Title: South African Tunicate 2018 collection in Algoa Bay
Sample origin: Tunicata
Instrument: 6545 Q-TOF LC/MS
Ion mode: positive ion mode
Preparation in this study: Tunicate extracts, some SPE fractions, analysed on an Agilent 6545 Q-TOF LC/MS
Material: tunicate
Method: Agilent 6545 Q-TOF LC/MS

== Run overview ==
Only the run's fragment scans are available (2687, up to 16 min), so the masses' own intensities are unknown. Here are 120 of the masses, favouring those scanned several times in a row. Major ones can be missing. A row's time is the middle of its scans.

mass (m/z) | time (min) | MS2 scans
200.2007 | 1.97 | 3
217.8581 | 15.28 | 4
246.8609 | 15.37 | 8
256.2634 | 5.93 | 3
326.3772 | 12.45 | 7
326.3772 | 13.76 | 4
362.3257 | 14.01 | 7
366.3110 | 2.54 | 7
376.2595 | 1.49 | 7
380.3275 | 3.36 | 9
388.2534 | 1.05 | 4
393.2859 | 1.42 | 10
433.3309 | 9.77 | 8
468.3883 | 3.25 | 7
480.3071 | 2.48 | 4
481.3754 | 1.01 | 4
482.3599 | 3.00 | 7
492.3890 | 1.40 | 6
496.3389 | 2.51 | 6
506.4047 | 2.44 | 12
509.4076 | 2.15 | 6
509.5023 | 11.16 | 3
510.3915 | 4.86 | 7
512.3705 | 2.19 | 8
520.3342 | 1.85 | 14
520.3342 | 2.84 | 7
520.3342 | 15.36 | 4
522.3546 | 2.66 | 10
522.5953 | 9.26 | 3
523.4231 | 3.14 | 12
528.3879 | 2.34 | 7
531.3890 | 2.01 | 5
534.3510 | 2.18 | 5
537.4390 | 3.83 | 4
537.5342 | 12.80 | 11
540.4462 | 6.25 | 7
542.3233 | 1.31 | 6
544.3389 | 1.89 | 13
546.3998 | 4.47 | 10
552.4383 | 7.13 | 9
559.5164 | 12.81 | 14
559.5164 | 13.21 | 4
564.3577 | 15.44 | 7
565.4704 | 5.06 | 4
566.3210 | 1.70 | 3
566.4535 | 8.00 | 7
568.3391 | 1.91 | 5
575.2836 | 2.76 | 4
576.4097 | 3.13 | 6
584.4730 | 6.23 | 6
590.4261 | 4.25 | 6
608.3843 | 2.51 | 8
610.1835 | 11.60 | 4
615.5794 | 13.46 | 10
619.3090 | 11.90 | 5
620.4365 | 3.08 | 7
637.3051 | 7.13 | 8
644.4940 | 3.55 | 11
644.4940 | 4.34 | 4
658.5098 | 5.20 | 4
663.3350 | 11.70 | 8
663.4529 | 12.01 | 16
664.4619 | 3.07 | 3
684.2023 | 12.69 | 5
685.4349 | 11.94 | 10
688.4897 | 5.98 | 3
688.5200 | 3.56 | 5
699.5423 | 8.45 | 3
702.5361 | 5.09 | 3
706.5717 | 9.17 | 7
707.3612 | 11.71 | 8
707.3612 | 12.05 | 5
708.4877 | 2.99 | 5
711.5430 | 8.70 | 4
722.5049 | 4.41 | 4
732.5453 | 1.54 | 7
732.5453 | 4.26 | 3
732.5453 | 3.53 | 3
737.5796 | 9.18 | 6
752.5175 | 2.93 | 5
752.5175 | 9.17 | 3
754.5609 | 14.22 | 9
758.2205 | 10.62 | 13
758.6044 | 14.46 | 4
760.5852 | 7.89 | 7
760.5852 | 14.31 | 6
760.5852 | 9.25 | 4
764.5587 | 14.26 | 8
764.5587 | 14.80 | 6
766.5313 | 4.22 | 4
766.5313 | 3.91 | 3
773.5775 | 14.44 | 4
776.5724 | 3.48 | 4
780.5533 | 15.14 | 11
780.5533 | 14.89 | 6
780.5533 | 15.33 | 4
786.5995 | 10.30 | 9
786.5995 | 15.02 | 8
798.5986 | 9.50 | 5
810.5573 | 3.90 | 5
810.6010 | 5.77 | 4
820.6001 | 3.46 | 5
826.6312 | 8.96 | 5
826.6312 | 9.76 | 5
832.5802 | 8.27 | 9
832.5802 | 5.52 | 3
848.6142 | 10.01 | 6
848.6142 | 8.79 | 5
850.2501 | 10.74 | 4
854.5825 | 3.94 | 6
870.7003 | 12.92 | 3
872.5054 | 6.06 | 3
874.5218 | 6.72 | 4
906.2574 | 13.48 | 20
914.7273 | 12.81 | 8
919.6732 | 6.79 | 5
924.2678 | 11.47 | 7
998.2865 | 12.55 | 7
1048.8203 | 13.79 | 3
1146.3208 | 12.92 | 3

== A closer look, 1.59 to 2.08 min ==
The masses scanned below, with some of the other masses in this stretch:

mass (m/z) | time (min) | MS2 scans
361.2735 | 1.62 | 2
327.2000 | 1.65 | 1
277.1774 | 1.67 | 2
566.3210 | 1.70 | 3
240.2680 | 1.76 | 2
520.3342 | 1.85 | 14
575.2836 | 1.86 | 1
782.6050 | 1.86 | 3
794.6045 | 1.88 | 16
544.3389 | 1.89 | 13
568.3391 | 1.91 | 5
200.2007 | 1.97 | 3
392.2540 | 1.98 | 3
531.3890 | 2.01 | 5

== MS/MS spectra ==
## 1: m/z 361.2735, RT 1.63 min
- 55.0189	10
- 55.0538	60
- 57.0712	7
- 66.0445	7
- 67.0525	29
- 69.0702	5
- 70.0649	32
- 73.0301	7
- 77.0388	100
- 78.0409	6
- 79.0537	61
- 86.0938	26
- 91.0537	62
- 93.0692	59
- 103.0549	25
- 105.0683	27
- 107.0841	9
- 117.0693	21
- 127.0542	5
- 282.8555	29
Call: By mass alone: 127.0542 C10H7+, 117.0693 C9H9+, 103.0549 C8H7+, 93.0692 C7H9+, 91.0537 C7H7+, 79.0537 C6H7+, 77.0388 C6H5+, 70.0649 C4H8N+, 55.0538 C4H7+. Possible markers: 91.0537 (benzyl or tropylium), 70.0649 (proline immonium). Formula: undetermined. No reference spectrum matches.

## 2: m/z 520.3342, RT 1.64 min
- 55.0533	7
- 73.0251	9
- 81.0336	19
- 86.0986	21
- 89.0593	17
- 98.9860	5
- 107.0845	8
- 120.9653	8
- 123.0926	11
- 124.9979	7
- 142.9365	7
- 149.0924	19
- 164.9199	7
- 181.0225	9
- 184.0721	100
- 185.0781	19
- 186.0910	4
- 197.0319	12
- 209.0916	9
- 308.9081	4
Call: By mass alone: 89.0593 C4H9O2+, 81.0336 C5H5O+, 55.0533 C4H7+. Possible markers: 89.0593 (polyethylene glycol unit). Formula: undetermined. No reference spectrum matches.

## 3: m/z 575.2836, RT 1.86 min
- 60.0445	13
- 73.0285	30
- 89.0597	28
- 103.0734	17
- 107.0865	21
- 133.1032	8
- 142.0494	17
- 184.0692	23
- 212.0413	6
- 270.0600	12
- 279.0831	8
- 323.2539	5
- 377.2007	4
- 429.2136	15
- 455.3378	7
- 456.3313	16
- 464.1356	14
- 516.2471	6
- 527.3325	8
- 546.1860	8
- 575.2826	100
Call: By mass alone: 142.0494 C6H8NO3+, 89.0597 C4H9O2+, 73.0285 C3H5O2+, 60.0445 C2H6NO+. Possible markers: 89.0597 (polyethylene glycol unit). Formula: undetermined. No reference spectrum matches.

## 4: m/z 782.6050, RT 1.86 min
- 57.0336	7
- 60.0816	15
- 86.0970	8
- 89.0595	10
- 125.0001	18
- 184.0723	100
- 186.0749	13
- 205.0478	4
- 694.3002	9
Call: Best ion formula, uncertain: C45H85NO7P+. Confidence 0.85.
Assigned peaks: m/z 57.0336 C3H5O+ | m/z 60.0816 C3H10N+ | m/z 86.0970 C5H12N+ | m/z 125.0001 C2H6O4P+ | m/z 205.0478 C4H14O7P+

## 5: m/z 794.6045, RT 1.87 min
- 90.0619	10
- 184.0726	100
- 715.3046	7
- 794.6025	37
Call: ether phosphatidylcholine; PC O-38:5; C46H84NO7P; [M+H]+.

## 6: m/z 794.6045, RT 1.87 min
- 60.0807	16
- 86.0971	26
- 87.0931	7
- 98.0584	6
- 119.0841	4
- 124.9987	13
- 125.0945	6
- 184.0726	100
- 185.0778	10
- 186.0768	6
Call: Level 3: PC O-38:5 | C46H84NO7P | [M+H]+.
Assigned peaks: m/z 60.0807 C3H10N+ | m/z 86.0971 C5H12N+ | m/z 186.0768 C8H12NO4+

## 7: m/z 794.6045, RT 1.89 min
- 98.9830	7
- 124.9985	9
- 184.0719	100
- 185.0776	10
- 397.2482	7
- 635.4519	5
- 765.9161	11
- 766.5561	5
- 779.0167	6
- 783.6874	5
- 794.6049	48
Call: Lipid: PC O-38:5 (C46H84NO7P, [M+H]+).
Assigned peaks: m/z 397.2482 C22H38O4P+ | m/z 794.6049 C46H85NO7P+ precursor

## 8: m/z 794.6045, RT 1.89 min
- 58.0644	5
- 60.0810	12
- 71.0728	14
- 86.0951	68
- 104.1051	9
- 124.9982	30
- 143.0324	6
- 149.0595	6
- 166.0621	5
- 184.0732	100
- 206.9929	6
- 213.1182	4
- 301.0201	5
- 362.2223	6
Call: [M+H]+ of PC O-38:5, C46H84NO7P (rule-based lipid annotation). Only the total of carbons and double bonds is known.
Assigned peaks: m/z 58.0644 C3H8N+ | m/z 60.0810 C3H10N+ | m/z 149.0595 C9H9O2+ | m/z 166.0621 C5H13NO3P+

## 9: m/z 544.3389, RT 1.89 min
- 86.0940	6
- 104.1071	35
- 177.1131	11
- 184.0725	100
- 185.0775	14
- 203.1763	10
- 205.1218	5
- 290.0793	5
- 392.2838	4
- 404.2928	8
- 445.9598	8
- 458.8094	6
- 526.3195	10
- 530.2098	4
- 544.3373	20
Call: Level 3: LPC 20:4 | C28H50NO7P | [M+H]+. Double-bond position and branching are not determined.
Assigned peaks: m/z 104.1071 C5H14NO+ | m/z 205.1218 C13H17O2+ | m/z 290.0793 C11H17NO6P+ | m/z 404.2928 C21H43NO4P+ | m/z 544.3373 C28H51NO7P+ precursor

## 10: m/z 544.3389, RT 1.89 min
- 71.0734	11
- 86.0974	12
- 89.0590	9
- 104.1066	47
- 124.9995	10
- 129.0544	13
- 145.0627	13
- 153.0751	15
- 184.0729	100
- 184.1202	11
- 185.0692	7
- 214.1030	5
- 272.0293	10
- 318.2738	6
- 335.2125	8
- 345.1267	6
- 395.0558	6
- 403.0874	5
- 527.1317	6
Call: Lipid: LPC 20:4 (C28H50NO7P, [M+H]+).
Assigned peaks: m/z 86.0974 C5H12N+ | m/z 104.1066 C5H14NO+ | m/z 124.9995 C2H6O4P+ | m/z 129.0544 C6H9O3+

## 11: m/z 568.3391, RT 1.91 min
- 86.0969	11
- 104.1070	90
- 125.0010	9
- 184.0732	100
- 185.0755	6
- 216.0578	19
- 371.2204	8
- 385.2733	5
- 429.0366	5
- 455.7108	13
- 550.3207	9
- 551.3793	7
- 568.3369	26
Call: Fragments are those of a lysophosphatidylcholine. Mass fits LPC 22:6, C30H50NO7P, as [M+H]+. The chain is known only by its carbons and double bonds.
Assigned peaks: m/z 86.0969 C5H12N+ | m/z 104.1070 C5H14NO+ | m/z 568.3369 C30H51NO7P+ precursor

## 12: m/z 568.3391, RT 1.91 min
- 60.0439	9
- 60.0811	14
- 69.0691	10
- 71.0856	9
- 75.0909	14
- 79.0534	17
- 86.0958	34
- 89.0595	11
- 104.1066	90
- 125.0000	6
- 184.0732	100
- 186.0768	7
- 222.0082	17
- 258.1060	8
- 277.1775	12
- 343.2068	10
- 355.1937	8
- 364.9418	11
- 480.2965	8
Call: LPC 22:6, C30H50NO7P, [M+H]+; lysophosphatidylcholine by its class-specific fragments. Double-bond position and branching are not determined.
Assigned peaks: m/z 60.0439 C2H6NO+ | m/z 60.0811 C3H10N+ | m/z 69.0691 C5H9+ | m/z 71.0856 C5H11+ | m/z 79.0534 C6H7+ | m/z 86.0958 C5H12N+ | m/z 104.1066 C5H14NO+ | m/z 125.0000 C2H6O4P+ | m/z 222.0082 C10H7O4P+•

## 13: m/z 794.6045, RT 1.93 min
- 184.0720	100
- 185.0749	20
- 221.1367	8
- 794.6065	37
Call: Lipid: PC O-38:5 (C46H84NO7P, [M+H]+). Sum composition; the individual chains are not resolved.

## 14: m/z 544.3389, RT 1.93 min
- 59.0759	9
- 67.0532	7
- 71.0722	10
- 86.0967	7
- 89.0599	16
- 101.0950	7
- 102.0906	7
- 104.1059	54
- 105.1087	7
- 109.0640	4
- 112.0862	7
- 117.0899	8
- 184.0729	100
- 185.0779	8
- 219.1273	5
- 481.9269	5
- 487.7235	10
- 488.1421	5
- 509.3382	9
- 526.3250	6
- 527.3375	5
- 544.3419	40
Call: Fragments are those of a lysophosphatidylcholine. Mass fits LPC 20:4, C28H50NO7P, as [M+H]+.
Assigned peaks: m/z 86.0967 C5H12N+ | m/z 102.0906 C5H12NO+ | m/z 109.0640 C7H9O+ | m/z 544.3419 C28H51NO7P+ precursor

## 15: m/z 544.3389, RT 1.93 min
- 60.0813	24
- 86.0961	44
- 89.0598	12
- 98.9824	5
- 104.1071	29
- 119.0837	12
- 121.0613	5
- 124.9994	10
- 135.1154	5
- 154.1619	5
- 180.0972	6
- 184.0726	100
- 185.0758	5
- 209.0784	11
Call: Fragments are those of a lysophosphatidylcholine. Mass fits LPC 20:4, C28H50NO7P, as [M+H]+. Double-bond position and branching are not determined.
Assigned peaks: m/z 60.0813 C3H10N+ | m/z 86.0961 C5H12N+ | m/z 104.1071 C5H14NO+ | m/z 124.9994 C2H6O4P+

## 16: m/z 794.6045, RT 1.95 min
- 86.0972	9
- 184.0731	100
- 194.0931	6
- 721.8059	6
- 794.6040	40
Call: Level 3: PC O-38:5 | C46H84NO7P | [M+H]+. Sum composition; the individual chains are not resolved.
Assigned peaks: m/z 86.0972 C5H12N+ | m/z 194.0931 C7H17NO3P+ | m/z 794.6040 C46H85NO7P+ precursor

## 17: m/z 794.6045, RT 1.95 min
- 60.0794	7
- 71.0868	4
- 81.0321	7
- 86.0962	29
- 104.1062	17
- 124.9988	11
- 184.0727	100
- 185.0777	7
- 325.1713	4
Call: ether phosphatidylcholine; PC O-38:5; C46H84NO7P; [M+H]+.
Assigned peaks: m/z 86.0962 C5H12N+ | m/z 104.1062 C5H14NO+ | m/z 124.9988 C2H6O4P+

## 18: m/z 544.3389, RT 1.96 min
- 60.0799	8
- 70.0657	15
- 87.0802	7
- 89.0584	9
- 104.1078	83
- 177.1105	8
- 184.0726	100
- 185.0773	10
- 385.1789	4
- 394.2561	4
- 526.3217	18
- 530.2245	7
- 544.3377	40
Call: LPC 20:4, C28H50NO7P, [M+H]+; lysophosphatidylcholine by its class-specific fragments.
Assigned peaks: m/z 60.0799 C3H10N+ | m/z 70.0657 C4H8N+ | m/z 87.0802 C5H11O+ | m/z 104.1078 C5H14NO+ | m/z 385.1789 C19H30O6P+ | m/z 544.3377 C28H51NO7P+ precursor

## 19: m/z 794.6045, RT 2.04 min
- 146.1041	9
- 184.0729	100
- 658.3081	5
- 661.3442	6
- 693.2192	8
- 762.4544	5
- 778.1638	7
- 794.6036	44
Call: [M+H]+ of PC O-38:5, C46H84NO7P (rule-based lipid annotation). Only the total of carbons and double bonds is known.

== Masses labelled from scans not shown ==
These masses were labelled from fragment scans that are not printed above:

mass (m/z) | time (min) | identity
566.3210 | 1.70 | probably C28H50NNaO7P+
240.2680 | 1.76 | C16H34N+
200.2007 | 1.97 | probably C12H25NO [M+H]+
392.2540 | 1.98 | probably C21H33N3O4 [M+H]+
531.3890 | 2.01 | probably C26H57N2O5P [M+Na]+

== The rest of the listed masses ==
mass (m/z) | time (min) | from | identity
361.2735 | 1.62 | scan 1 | unknown
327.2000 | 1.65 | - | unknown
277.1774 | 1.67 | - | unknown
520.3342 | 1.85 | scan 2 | unknown
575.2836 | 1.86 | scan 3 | unknown
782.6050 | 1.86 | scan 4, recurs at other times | tentatively C45H85NO7P+ (perhaps background, or a peak's tail)
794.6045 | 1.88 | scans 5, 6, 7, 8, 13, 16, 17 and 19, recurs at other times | PC O-38:5, C46H84NO7P [M+H]+ (perhaps background, or a peak's tail)
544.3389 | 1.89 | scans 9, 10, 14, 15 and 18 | LPC 20:4, C28H50NO7P [M+H]+
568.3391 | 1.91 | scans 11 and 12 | LPC 22:6, C30H50NO7P [M+H]+